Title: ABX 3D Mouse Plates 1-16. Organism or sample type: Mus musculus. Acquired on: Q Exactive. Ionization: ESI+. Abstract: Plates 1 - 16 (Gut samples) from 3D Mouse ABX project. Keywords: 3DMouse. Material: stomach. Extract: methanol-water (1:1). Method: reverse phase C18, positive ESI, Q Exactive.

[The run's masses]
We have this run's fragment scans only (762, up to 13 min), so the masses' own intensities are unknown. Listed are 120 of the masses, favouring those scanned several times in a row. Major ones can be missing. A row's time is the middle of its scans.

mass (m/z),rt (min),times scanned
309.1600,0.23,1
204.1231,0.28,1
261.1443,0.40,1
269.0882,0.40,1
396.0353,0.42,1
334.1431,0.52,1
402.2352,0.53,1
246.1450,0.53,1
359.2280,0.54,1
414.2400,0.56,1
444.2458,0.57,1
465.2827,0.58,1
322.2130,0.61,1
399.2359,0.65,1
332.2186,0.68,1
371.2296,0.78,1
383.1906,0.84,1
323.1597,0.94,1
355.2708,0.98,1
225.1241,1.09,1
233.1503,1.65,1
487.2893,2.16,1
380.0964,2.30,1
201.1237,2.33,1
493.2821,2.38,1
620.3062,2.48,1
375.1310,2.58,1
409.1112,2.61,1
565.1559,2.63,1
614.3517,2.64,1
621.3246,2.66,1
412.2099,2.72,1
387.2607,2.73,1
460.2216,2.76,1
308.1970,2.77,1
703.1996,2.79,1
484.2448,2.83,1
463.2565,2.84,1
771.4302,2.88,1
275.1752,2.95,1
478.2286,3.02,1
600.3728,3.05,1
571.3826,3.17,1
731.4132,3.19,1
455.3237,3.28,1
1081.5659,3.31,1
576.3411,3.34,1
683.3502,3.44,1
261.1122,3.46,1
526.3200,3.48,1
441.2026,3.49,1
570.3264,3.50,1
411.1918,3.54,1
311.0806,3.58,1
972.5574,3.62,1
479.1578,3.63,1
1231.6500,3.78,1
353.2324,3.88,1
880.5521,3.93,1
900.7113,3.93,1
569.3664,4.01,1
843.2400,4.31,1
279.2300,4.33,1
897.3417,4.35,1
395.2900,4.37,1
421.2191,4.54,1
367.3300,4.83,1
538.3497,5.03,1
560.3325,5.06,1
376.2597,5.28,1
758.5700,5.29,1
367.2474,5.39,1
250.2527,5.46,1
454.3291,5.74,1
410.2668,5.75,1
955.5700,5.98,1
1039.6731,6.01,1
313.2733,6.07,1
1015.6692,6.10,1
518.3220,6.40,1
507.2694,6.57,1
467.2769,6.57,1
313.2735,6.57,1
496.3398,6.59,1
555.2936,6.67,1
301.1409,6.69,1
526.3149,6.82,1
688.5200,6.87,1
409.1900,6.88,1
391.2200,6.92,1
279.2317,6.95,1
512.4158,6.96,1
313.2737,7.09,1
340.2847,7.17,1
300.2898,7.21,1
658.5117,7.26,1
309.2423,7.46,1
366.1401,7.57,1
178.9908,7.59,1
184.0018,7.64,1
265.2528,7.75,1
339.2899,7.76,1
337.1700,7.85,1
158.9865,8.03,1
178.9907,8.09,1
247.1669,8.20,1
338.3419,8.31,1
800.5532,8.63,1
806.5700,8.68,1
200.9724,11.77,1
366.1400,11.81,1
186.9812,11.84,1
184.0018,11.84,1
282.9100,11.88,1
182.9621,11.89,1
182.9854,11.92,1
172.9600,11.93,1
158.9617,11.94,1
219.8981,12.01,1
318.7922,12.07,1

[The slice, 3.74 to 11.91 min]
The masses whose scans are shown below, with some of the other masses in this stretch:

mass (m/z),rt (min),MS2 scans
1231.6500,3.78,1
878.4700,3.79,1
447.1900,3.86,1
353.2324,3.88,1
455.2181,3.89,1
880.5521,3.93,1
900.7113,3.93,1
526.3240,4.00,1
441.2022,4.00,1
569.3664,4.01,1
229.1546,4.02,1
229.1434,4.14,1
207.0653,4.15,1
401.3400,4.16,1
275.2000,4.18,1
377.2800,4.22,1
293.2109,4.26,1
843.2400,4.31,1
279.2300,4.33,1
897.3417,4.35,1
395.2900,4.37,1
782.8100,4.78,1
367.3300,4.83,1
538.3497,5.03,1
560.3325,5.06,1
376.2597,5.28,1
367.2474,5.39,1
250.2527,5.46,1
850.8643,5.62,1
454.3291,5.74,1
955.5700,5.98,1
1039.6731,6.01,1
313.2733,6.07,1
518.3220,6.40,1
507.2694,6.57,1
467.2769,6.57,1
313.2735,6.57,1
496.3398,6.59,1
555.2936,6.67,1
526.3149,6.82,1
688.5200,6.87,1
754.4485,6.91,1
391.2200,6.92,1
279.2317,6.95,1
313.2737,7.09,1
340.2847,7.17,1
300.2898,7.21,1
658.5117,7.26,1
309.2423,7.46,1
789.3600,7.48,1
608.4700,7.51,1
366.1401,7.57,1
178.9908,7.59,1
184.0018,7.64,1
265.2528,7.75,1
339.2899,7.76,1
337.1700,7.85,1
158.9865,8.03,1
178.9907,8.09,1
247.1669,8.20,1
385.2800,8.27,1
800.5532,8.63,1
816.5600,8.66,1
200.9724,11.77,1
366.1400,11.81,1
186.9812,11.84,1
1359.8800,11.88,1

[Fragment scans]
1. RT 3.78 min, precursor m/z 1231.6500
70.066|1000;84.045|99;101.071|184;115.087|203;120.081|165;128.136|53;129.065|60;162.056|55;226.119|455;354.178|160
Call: Small ions: 129.065 C5H9N2O2+, 120.081 C8H10N+, 115.087 C5H11N2O+, 101.071 C4H9N2O+, 84.045 C4H6NO+, 70.066 C4H8N+.

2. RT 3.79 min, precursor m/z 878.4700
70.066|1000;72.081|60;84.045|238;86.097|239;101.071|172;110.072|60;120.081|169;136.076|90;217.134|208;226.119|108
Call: Small ions: 136.076 C8H10NO+, 120.081 C8H10N+, 101.071 C4H9N2O+, 86.097 C5H12N+, 84.045 C4H6NO+, 72.081 C4H10N+, 70.066 C4H8N+.

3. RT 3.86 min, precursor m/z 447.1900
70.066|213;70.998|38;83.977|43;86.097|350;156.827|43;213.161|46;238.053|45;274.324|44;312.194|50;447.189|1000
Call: Small ions: 86.097 C5H12N+, 70.066 C4H8N+.

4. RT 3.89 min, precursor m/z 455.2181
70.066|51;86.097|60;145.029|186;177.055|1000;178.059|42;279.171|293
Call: Ion C25H31N2O6+, likely [M+H]+ of C25H30N2O6; structure open. Class: Cinnamic acids and derivatives.
Possible structures for C25H30N2O6 [M+H]+ (probability):
  COc1cc(C=CC(=O)NCCCCCNC(=O)C=Cc2ccc(O)c(OC)c2)ccc1O (in silico): 21%
  other: 79%
Annotated peaks:
  m/z 70.066 C4H8N+
  m/z 86.097 C5H12N+
  m/z 145.029 C9H5O2+
  m/z 177.055 C10H9O3+
  m/z 279.171 C15H23N2O3+

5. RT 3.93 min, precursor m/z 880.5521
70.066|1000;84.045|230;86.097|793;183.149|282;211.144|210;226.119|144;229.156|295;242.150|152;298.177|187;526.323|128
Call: Ion C42H74N9O11+, likely [M+H]+ of C42H73N9O11; structure open. Class: Polypeptides.
Annotated peaks:
  m/z 70.066 C4H8N+
  m/z 84.045 C4H6NO+
  m/z 86.097 C5H12N+
  m/z 183.149 C10H19N2O+
  m/z 211.144 C11H19N2O2+
  m/z 226.119 C10H16N3O3+
  m/z 229.156 C11H21N2O3+
  m/z 242.150 C11H20N3O3+

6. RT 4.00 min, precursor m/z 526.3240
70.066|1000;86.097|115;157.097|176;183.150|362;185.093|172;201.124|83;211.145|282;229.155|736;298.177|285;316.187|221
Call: Ion C25H44N5O7+, likely [M+H]+ of C25H43N5O7; structure open. Class: Polypeptides.
Annotated peaks:
  m/z 70.066 C4H8N+
  m/z 86.097 C5H12N+
  m/z 157.097 C7H13N2O2+
  m/z 183.150 C10H19N2O+
  m/z 185.093 C8H13N2O3+
  m/z 201.124 C9H17N2O3+
  m/z 211.145 C11H19N2O2+
  m/z 229.155 C11H21N2O3+
  m/z 298.177 C14H24N3O4+
  m/z 316.187 C14H26N3O5+

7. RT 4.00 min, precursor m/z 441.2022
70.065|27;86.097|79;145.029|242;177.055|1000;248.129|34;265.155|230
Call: C24H28N2O6, seen as [M+H]+; assigned to Diferuloyl putrescine, COc1cc(C=CC(=O)NCCCCNC(=O)C=Cc2ccc(O)c(OC)c2)ccc1O. Class: Cinnamic acids and derivatives.
Possible structures for C24H28N2O6 [M+H]+ (probability):
  Diferuloyl putrescine, COc1cc(C=CC(=O)NCCCCNC(=O)C=Cc2ccc(O)c(OC)c2)ccc1O: 95%
  other: 5%
Annotated peaks:
  m/z 86.097 C5H12N+
  m/z 145.029 C9H5O2+
  m/z 177.055 C10H9O3+ feruloyl acylium
  m/z 265.155 C14H21N2O3+ from *NCCCCNC(=O)C=Cc1ccc(O)c(OC)c1

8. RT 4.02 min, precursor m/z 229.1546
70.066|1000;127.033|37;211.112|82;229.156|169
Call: Ion formula C11H21N2O3+; adduct and structure open. Possibly formed in the source.
Annotated peaks:
  m/z 70.066 C4H8N+
  m/z 229.156 C11H21N2O3+ (precursor)

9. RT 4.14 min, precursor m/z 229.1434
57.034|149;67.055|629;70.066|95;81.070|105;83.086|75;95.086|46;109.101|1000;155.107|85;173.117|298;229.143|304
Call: Ion C12H21O4+, likely [M+H]+ of C12H20O4; structure open.
Annotated peaks:
  m/z 57.034 C3H5O+
  m/z 67.055 C5H7+
  m/z 81.070 C6H9+
  m/z 83.086 C6H11+
  m/z 95.086 C7H11+
  m/z 109.101 C8H13+
  m/z 155.107 C9H15O2+ (loss of C3H6O2)
  m/z 173.117 C9H17O3+ (loss of C3H4O)
  m/z 229.143 C12H21O4+ (precursor)

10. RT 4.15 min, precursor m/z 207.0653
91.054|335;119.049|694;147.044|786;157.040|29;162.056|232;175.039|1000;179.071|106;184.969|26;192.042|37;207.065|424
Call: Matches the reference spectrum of Sinapic acid. Formula C11H12O5, ion [M+H-H2O]+, structure COc1cc(C=CC(=O)O)cc(OC)c1O. (Cinnamic acids and derivatives).
Annotated peaks:
  m/z 91.054 C7H7+ benzyl/tropylium
  m/z 119.049 C8H7O+ (loss of C3H4O3)
  m/z 147.044 C9H7O2+ coumaroyl acylium
  m/z 175.039 C10H7O3+ (loss of CH4O)
  m/z 179.071 C10H11O3+ (loss of CO)
  m/z 207.065 C11H11O4+ (precursor)

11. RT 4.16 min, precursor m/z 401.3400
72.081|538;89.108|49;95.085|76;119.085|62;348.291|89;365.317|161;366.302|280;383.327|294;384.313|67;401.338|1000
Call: Ion C22H45N2O4+, likely [M+H]+ of C22H44N2O4; structure open.
Annotated peaks:
  m/z 72.081 C4H10N+
  m/z 89.108 C4H13N2+
  m/z 95.085 C7H11+
  m/z 119.085 C9H11+
  m/z 348.291 C22H38NO2+ (loss of 2 H2O + NH3)
  m/z 365.317 C22H41N2O2+ (loss of 2 H2O)
  m/z 366.302 C22H40NO3+ (loss of H2O + NH3)
  m/z 383.327 C22H43N2O3+ (loss of H2O)
  m/z 384.313 C22H42NO4+ (loss of NH3)
  m/z 401.338 C22H45N2O4+ (precursor)

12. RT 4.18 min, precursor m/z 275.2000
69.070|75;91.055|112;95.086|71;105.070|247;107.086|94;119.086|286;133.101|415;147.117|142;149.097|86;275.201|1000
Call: Ion formula C18H27O2+; adduct and structure open. Class: Fatty Acyls.
Annotated peaks:
  m/z 69.070 C5H9+
  m/z 91.055 C7H7+
  m/z 95.086 C7H11+
  m/z 105.070 C8H9+
  m/z 107.086 C8H11+
  m/z 119.086 C9H11+
  m/z 133.101 C10H13+
  m/z 147.117 C11H15+
  m/z 149.097 C10H13O+
  m/z 275.201 C18H27O2+ (precursor)

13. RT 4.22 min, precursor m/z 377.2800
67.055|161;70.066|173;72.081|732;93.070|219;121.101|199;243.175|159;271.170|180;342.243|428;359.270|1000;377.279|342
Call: Ion C22H37N2O3+, likely [M+H]+ of C22H36N2O3; structure open.
Annotated peaks:
  m/z 67.055 C5H7+
  m/z 70.066 C4H8N+
  m/z 72.081 C4H10N+
  m/z 93.070 C7H9+
  m/z 121.101 C9H13+
  m/z 243.175 C17H23O+
  m/z 342.243 C22H32NO2+ (loss of H2O + NH3)
  m/z 359.270 C22H35N2O2+ (loss of H2O)
  m/z 377.279 C22H37N2O3+ (precursor)

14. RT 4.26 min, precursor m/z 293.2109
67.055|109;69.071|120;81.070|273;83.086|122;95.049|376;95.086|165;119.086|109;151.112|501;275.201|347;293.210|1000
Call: Ion formula C18H29O3+; adduct and structure open.
Annotated peaks:
  m/z 67.055 C5H7+
  m/z 69.071 C5H9+
  m/z 81.070 C6H9+
  m/z 83.086 C6H11+
  m/z 95.049 C6H7O+
  m/z 95.086 C7H11+
  m/z 119.086 C9H11+
  m/z 151.112 C10H15O+
  m/z 275.201 C18H27O2+ (loss of H2O)
  m/z 293.210 C18H29O3+ (precursor)

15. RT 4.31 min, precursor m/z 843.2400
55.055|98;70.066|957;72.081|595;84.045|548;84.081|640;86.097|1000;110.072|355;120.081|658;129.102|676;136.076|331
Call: Small ions: 120.081 C8H10N+, 110.072 C5H8N3+, 86.097 C5H12N+, 84.081 C5H10N+, 84.045 C4H6NO+, 72.081 C4H10N+, 70.066 C4H8N+, 55.055 C4H7+.

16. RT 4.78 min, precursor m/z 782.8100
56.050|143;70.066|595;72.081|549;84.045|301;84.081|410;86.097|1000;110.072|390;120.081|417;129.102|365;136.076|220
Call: Small ions: 136.076 C8H10NO+, 129.102 C6H13N2O+, 120.081 C8H10N+, 110.072 C5H8N3+, 86.097 C5H12N+, 84.081 C5H10N+, 84.045 C4H6NO+, 72.081 C4H10N+, 70.066 C4H8N+, 56.050 C3H6N+.

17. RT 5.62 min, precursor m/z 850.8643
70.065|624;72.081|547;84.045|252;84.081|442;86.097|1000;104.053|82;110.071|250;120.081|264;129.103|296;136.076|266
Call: Small ions: 129.103 C6H13N2O+, 120.081 C8H10N+, 110.071 C5H8N3+, 86.097 C5H12N+, 84.081 C5H10N+, 84.045 C4H6NO+, 72.081 C4H10N+, 70.065 C4H8N+.

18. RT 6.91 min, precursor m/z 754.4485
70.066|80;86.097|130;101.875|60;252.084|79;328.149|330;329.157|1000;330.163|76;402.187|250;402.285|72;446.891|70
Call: Small ions: 86.097 C5H12N+, 70.066 C4H8N+.

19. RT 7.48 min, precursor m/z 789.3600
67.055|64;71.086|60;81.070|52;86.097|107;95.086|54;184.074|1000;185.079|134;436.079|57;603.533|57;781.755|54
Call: Small ions: 95.086 C7H11+, 86.097 C5H12N+, 81.070 C6H9+, 71.086 C5H11+, 67.055 C5H7+.

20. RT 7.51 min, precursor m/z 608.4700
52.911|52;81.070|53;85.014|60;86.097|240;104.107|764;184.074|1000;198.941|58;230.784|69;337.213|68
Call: Small ions: 104.107 C5H14NO+, 86.097 C5H12N+, 81.070 C6H9+.

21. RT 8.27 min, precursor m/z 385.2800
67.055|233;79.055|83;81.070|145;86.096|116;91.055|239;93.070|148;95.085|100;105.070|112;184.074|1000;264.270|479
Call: Small ions: 105.070 C8H9+, 95.085 C7H11+, 93.070 C7H9+, 91.055 C7H7+, 86.096 C5H12N+, 81.070 C6H9+, 79.055 C6H7+, 67.055 C5H7+.

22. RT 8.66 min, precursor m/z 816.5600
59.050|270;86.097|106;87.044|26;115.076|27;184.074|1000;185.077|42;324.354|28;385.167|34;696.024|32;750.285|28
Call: Best ion formula, uncertain: C47H79NO8P+.
Annotated peaks:
  m/z 59.050 C3H7O+
  m/z 86.097 C5H12N+
  m/z 184.074 C5H15NO4P+

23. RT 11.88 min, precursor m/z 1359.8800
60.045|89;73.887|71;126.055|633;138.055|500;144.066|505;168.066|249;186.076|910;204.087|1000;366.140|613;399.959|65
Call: Small ions: 168.066 C8H10NO3+, 144.066 C6H10NO3+, 60.045 C2H6NO+.

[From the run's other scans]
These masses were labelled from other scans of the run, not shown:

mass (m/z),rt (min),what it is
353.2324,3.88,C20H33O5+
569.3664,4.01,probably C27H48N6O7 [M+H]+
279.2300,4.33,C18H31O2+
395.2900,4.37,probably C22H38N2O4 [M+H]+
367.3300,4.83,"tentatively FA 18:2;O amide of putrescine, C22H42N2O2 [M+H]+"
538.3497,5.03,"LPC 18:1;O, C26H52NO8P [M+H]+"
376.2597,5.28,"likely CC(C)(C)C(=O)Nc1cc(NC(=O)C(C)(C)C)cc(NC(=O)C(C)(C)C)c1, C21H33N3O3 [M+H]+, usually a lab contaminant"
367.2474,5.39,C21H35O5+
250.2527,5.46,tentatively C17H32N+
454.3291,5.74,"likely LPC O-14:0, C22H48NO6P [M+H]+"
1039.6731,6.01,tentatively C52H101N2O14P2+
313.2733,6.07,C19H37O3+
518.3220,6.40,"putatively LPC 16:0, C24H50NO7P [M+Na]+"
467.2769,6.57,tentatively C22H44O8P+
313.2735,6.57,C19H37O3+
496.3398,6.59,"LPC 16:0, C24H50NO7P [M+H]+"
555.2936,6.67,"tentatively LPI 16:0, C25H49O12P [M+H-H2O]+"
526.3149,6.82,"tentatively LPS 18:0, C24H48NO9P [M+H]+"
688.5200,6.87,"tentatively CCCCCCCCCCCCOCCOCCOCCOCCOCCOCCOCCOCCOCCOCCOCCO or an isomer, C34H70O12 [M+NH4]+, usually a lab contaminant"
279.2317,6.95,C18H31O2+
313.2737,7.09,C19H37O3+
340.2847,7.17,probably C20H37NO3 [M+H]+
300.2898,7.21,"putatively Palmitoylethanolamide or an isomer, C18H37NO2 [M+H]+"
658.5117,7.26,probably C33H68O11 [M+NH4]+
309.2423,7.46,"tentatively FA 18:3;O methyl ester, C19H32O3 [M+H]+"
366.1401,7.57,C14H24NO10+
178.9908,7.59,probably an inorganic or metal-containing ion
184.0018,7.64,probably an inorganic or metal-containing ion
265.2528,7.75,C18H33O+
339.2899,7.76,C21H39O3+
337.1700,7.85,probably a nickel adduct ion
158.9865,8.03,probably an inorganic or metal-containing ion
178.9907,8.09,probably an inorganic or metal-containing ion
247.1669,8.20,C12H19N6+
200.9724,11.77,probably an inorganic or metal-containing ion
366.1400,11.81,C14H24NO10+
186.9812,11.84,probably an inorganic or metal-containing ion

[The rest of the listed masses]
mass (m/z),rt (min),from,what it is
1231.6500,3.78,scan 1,unassigned
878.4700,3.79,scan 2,unassigned
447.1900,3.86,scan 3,unassigned
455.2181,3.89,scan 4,probably C25H30N2O6 [M+H]+
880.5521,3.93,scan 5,probably C42H73N9O11 [M+H]+
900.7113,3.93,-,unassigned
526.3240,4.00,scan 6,probably C25H43N5O7 [M+H]+
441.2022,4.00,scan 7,"Diferuloyl putrescine, C24H28N2O6 [M+H]+"
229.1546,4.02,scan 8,C11H21N2O3+
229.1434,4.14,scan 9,probably C12H20O4 [M+H]+
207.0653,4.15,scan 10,"putatively Sinapic acid, C11H12O5 [M+H-H2O]+"
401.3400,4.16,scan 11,probably C22H44N2O4 [M+H]+
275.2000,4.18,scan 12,C18H27O2+
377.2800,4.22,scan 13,probably C22H36N2O3 [M+H]+
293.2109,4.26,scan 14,C18H29O3+
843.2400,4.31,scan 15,unassigned
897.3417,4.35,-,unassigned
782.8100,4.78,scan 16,unassigned
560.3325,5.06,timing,probably [M+Na]+ of the molecule that gives 538.3497 (LPC 18:1;O)
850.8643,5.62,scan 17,unassigned
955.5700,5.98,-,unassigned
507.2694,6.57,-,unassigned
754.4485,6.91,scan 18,unassigned
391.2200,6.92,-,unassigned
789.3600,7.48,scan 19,unassigned
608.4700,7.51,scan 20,unassigned
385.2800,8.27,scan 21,unassigned
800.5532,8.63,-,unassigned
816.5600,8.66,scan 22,tentatively C47H79NO8P+
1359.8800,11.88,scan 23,unassigned

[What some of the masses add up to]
- At 5.03 min, 2 masses probably come from one molecule, LPC 18:1;O (C26H52NO8P): 538.3497 [M+H]+ and 560.3325 [M+Na]+.